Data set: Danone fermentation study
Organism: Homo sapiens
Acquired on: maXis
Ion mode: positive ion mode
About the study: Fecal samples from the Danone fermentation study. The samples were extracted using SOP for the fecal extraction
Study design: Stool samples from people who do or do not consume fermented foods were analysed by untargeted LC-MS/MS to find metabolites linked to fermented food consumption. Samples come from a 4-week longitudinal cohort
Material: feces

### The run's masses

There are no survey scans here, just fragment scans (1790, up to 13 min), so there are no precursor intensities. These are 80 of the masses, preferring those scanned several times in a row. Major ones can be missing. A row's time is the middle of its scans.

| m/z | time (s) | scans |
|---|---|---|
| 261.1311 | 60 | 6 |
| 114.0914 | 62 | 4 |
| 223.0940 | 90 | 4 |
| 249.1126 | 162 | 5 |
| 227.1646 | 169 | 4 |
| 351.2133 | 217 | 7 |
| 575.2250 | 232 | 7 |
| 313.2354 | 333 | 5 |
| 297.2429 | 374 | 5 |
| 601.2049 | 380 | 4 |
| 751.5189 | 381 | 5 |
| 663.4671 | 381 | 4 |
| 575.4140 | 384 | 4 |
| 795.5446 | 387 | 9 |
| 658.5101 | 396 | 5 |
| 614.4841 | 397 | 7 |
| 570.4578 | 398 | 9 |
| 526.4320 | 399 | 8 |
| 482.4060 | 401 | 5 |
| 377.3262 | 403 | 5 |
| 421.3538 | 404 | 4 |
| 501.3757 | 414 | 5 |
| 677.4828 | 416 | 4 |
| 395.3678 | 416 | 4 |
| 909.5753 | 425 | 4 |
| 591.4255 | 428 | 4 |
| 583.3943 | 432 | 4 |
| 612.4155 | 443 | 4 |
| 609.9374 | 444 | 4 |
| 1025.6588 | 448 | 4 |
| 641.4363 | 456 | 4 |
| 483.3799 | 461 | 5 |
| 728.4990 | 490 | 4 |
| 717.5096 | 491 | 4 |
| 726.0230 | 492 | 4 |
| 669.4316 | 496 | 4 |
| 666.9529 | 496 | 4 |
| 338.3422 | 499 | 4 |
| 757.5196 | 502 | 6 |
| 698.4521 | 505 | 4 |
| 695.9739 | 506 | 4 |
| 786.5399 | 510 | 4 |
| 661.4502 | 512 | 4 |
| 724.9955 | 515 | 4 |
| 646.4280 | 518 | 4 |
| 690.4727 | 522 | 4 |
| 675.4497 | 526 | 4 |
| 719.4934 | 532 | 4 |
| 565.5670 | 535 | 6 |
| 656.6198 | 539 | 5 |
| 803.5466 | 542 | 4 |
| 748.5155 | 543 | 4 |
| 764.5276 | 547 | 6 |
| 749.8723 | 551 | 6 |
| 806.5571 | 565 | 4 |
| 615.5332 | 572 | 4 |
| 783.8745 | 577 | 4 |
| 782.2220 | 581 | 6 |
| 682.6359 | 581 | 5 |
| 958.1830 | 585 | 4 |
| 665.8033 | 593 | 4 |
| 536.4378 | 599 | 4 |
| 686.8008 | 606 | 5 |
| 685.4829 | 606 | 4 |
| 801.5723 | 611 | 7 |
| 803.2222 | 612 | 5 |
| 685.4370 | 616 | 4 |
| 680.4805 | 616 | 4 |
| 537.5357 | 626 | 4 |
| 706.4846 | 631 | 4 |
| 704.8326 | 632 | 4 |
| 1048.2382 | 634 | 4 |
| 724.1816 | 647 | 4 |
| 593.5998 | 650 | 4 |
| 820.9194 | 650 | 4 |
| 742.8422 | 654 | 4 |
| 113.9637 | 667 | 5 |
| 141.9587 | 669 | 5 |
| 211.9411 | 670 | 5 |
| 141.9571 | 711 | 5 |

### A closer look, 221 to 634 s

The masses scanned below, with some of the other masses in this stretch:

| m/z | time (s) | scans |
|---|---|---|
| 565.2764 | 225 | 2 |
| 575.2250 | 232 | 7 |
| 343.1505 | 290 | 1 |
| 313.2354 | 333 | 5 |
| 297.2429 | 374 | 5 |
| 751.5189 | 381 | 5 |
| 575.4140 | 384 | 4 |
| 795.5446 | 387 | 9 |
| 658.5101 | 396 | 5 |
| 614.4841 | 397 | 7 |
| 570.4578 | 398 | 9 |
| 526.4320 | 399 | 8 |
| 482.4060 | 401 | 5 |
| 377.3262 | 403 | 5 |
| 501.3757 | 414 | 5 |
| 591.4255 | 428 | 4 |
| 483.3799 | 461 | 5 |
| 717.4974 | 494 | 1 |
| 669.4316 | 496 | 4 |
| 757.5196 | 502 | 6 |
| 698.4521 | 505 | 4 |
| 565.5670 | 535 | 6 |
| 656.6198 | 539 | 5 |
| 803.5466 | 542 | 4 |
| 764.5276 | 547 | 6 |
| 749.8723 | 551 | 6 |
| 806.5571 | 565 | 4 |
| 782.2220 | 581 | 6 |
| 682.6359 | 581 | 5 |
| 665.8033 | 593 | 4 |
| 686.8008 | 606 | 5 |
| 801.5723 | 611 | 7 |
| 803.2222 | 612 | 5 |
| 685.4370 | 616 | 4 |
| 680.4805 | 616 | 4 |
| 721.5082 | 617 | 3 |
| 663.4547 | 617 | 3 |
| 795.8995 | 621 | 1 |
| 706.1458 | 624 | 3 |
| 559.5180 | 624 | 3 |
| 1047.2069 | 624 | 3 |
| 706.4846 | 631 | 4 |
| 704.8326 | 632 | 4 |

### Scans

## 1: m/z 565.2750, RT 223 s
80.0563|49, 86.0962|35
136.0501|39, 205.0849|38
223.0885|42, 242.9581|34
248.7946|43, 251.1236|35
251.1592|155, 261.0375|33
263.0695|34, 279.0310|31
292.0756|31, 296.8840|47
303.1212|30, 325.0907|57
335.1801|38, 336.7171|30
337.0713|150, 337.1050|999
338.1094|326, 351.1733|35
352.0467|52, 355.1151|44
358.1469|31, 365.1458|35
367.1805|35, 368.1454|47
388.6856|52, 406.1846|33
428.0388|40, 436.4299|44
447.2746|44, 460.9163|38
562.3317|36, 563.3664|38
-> Tentative formulas, best first: C27H42N4O7P+, score 0.09.

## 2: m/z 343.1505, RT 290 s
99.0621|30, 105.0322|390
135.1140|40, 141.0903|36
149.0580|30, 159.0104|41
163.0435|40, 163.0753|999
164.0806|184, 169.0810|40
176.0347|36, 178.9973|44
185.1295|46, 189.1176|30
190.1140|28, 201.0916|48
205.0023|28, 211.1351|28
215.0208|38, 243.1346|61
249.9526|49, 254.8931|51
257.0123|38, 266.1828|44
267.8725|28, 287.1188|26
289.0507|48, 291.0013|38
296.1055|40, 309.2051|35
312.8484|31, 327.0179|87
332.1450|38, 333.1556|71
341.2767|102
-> Ion formula probably C18H24NaO5+. A better scan would help confirm this.
Fragment ions:
m/z 163.0753 C10H11O2+ (C8H13NaO3 lost)
m/z 201.0916 C13H13O2+ (C5H11NaO3 lost)
m/z 243.1346 C14H20NaO2+ (C4H4O3 lost)

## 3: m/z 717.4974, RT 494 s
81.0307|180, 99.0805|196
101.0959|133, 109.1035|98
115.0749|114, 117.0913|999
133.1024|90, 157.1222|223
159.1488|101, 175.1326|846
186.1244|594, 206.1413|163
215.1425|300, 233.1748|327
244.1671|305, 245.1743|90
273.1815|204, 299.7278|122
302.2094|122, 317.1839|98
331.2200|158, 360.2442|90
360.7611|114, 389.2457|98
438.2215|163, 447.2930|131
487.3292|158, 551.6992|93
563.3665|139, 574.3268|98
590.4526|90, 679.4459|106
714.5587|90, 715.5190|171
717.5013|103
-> Low-mass fragments fit 117.0913 C6H13O2+, 99.0805 C6H11O+.

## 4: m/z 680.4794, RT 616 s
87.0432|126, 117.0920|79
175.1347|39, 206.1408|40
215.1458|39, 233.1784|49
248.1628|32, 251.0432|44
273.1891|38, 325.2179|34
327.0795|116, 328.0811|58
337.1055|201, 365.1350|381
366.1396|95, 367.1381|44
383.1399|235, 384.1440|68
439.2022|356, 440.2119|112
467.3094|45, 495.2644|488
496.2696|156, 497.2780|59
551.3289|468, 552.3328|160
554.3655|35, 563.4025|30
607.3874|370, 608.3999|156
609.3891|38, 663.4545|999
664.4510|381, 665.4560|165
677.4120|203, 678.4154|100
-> Ion formula probably C42H67NO4P+. Class: Organic phosphoric acids and derivatives.
Fragment ions:
m/z 383.1399 C22H24O4P+
m/z 439.2022 C26H32O4P+
m/z 440.2119 C26H33O4P+•
m/z 495.2644 C30H40O4P+ (C12H27N lost)
m/z 551.3289 C34H48O4P+ (C8H19N lost)
m/z 608.3999 C38H57O4P+•
m/z 663.4545 C42H64O4P+ (NH3 lost)
m/z 664.4510 C41H63NO4P+ (CH4 lost)

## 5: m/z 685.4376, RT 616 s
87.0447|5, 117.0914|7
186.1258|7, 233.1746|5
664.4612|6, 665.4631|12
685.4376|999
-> Ion formula probably C42H63NaO4P+. Another ion of the same compound would help confirm this.

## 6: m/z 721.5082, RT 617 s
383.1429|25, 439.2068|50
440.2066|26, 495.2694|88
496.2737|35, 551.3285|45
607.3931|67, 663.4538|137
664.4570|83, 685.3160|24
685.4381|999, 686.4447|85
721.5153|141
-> Ion formula probably C44H70N2O4P+. Another ion of the same compound would help confirm this. Much of the strong signal is not assigned to this ion.

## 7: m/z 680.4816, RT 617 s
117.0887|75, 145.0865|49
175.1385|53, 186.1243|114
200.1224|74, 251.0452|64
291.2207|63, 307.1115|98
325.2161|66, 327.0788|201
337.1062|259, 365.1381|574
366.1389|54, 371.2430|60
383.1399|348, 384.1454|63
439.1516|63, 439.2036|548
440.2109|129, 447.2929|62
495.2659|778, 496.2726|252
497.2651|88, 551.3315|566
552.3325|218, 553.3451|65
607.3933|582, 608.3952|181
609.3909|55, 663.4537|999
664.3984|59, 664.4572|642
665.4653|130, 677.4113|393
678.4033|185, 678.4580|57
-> [M+NH4]+ of C42H63O4P, probably Tris(2,4-di-tert-butylphenyl)phosphate, CC(C)(C)c1ccc(OP(=O)(Oc2ccc(C(C)(C)C)cc2C(C)(C)C)Oc2ccc(C(C)(C)C)cc2C(C)(C)C)c(C(C)(C)C)c1. Class: Organic phosphoric acids and derivatives.
Structure candidates for C42H63O4P [M+NH4]+, most likely first:
Tris(2,4-di-tert-butylphenyl)phosphate, CC(C)(C)c1ccc(OP(=O)(Oc2ccc(C(C)(C)C)cc2C(C)(C)C)Oc2ccc(C(C)(C)C)cc2C(C)(C)C)c(C(C)(C)C)c1 (75%)
not listed (25%)
Fragment ions:
m/z 307.1115 C23H15O+
m/z 383.1399 C22H24O4P+
m/z 439.2036 C26H32O4P+
m/z 440.2109 C26H33O4P+•
m/z 495.2659 C30H40O4P+ (C12H27N lost)
m/z 496.2726 C30H41O4P+•
m/z 551.3315 C34H48O4P+ (C8H19N lost)
m/z 553.3451 C34H50O4P+ (C8H17N lost)
m/z 607.3933 C38H56O4P+ (C4H11N lost)
m/z 663.4537 C42H64O4P+ (NH3 lost)

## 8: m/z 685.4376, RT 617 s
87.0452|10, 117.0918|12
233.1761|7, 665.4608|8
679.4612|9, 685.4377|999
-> Elutes with scan 7, and together they fit one molecule, C42H63O4P, as [M+NH4]+ there and [M+Na]+ here. That would make the ion C42H63NaO4P+.

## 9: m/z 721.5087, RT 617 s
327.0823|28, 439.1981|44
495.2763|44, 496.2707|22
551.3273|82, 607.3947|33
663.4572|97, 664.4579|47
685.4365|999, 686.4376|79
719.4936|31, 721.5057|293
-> Ion formula probably C44H70N2O4P+. Another ion of the same compound would help confirm this. Much of the strong signal is not assigned to this ion.

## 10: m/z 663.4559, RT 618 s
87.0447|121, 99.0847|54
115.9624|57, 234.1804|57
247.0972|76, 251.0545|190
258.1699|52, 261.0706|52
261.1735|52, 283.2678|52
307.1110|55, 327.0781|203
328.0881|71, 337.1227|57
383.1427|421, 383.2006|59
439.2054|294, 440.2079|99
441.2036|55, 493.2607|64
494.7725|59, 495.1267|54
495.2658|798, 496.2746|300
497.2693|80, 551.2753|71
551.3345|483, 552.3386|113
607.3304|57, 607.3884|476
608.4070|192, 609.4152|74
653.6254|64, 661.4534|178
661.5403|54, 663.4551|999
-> Elutes with scan 7, and together they fit one molecule, C42H63O4P, as [M+NH4]+ there and [M+H]+ here. [M+H]+ of C42H63O4P; best candidate, uncertain: Tris(2,4-di-tert-butylphenyl)phosphate, CC(C)(C)c1ccc(OP(=O)(Oc2ccc(C(C)(C)C)cc2C(C)(C)C)Oc2ccc(C(C)(C)C)cc2C(C)(C)C)c(C(C)(C)C)c1. Class: Organic phosphoric acids and derivatives.
Structure candidates for C42H63O4P [M+H]+, most likely first:
Tris(2,4-di-tert-butylphenyl)phosphate, CC(C)(C)c1ccc(OP(=O)(Oc2ccc(C(C)(C)C)cc2C(C)(C)C)Oc2ccc(C(C)(C)C)cc2C(C)(C)C)c(C(C)(C)C)c1 (52%)
not listed (48%)
Fragment ions:
m/z 327.0781 C18H16O4P+
m/z 383.1427 C22H24O4P+
m/z 439.2054 C26H32O4P+
m/z 495.2658 C30H40O4P+ (C12H24 lost)
m/z 496.2746 C30H41O4P+•
m/z 607.3884 C38H56O4P+ (C4H8 lost)
m/z 663.4551 precursor

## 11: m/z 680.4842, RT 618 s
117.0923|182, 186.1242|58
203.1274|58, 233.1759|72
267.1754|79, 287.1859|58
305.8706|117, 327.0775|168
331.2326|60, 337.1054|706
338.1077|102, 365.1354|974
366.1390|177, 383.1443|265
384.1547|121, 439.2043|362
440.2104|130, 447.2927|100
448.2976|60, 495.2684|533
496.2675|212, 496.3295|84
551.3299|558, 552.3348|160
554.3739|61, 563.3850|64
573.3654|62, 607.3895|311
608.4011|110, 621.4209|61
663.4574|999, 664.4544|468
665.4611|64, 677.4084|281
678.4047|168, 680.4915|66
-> [M+NH4]+ of C42H63O4P, probably Tris(2,4-di-tert-butylphenyl)phosphate, CC(C)(C)c1ccc(OP(=O)(Oc2ccc(C(C)(C)C)cc2C(C)(C)C)Oc2ccc(C(C)(C)C)cc2C(C)(C)C)c(C(C)(C)C)c1.

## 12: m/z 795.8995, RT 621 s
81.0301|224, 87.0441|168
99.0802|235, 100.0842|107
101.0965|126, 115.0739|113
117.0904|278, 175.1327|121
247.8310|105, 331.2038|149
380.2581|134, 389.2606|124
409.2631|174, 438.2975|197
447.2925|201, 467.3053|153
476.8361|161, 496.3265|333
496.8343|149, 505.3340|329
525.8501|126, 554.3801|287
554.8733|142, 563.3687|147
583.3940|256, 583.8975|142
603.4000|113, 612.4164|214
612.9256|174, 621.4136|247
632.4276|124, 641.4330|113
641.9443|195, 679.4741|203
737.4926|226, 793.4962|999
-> Low-mass fragments fit 101.0965 C6H13O+, 87.0441 C4H7O2+.

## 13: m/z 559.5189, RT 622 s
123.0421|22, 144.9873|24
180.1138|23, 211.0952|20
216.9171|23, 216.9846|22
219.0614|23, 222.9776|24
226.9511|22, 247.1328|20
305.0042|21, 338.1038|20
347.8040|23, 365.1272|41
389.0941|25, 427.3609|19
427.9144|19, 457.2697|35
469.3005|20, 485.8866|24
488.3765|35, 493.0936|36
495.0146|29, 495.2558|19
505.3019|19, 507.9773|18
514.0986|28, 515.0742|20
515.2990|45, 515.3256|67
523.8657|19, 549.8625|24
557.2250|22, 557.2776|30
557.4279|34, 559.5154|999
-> Ion formula C34H68N2NaO2+; adduct and structure open. Another ion of the same compound would help confirm this.

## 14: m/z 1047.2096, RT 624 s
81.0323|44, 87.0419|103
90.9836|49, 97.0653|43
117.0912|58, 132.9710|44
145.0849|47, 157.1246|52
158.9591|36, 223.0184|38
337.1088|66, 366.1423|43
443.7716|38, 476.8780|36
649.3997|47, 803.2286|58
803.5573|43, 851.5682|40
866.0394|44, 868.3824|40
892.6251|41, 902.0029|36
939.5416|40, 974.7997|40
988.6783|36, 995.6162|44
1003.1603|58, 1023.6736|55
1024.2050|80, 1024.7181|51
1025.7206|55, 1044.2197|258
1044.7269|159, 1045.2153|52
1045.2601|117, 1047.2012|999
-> Low-mass fragments fit 117.0912 C6H13O2+, 97.0653 C6H9O+.

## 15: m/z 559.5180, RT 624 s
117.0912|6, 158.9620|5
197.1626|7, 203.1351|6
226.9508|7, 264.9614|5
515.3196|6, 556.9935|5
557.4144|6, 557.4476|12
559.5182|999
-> Ion formula C34H68N2NaO2+; adduct and structure open. Another ion of the same compound would help confirm this.

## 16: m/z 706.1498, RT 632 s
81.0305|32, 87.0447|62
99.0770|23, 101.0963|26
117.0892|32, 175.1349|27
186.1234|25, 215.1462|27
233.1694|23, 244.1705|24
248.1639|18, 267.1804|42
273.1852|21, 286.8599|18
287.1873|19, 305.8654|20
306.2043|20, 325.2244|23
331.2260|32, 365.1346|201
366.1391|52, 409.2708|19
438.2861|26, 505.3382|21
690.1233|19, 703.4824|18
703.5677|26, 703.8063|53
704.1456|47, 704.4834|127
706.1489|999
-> Low-mass fragments fit 101.0963 C6H13O+, 87.0447 C4H7O2+.

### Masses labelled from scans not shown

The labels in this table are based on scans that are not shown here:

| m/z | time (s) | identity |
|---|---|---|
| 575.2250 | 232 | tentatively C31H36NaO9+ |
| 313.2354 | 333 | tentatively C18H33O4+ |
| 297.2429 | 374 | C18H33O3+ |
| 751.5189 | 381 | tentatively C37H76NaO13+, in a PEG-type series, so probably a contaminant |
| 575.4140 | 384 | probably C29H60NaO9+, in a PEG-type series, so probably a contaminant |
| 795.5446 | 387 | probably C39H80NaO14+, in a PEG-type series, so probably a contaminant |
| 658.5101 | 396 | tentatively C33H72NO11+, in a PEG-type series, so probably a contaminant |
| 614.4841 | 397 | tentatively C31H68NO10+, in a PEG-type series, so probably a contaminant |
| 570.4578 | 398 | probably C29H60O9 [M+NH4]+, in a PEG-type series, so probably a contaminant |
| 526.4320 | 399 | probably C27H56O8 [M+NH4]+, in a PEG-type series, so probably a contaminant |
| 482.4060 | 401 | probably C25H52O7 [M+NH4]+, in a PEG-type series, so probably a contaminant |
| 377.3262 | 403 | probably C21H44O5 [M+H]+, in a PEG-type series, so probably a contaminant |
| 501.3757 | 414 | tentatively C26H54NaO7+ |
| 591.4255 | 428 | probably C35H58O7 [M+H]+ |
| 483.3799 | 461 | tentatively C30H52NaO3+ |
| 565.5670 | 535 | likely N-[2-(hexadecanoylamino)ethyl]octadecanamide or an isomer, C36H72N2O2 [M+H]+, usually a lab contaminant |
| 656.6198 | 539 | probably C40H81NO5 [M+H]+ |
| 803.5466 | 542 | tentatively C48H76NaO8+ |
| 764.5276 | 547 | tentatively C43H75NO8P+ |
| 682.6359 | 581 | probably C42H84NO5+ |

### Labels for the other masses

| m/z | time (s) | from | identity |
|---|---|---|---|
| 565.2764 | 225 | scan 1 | unknown |
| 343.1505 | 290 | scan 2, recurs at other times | tentatively C18H24NaO5+ (perhaps background, or a peak's tail) |
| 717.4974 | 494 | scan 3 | unknown |
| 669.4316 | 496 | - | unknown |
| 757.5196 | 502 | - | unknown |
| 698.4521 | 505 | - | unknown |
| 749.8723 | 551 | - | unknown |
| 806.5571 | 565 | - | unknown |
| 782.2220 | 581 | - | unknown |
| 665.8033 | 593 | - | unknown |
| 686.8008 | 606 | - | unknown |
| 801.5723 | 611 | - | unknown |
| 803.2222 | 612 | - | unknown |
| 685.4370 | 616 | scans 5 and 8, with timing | probably [M+Na]+ of the molecule that gives 680.4805 (likely Tris(2,4-di-tert-butylphenyl)phosphate), usually a lab contaminant |
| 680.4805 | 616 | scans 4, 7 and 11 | likely Tris(2,4-di-tert-butylphenyl)phosphate, C42H63O4P [M+NH4]+, usually a lab contaminant |
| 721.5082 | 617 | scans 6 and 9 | tentatively C44H70N2O4P+ (the spectrum may be mixed) |
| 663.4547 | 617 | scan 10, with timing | probably [M+H]+ of the molecule that gives 680.4805 (likely Tris(2,4-di-tert-butylphenyl)phosphate), usually a lab contaminant |
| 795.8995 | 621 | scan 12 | unknown |
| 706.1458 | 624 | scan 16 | unknown |
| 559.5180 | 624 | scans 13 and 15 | probably C34H68N2NaO2+ |
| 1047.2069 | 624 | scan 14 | unknown |
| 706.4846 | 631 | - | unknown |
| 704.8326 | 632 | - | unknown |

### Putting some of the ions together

- At 616 s, 3 masses probably come from one molecule, likely Tris(2,4-di-tert-butylphenyl)phosphate (C42H63O4P), usually a lab contaminant: 680.4805 [M+NH4]+, 663.4547 [M+H]+ and 685.4370 [M+Na]+.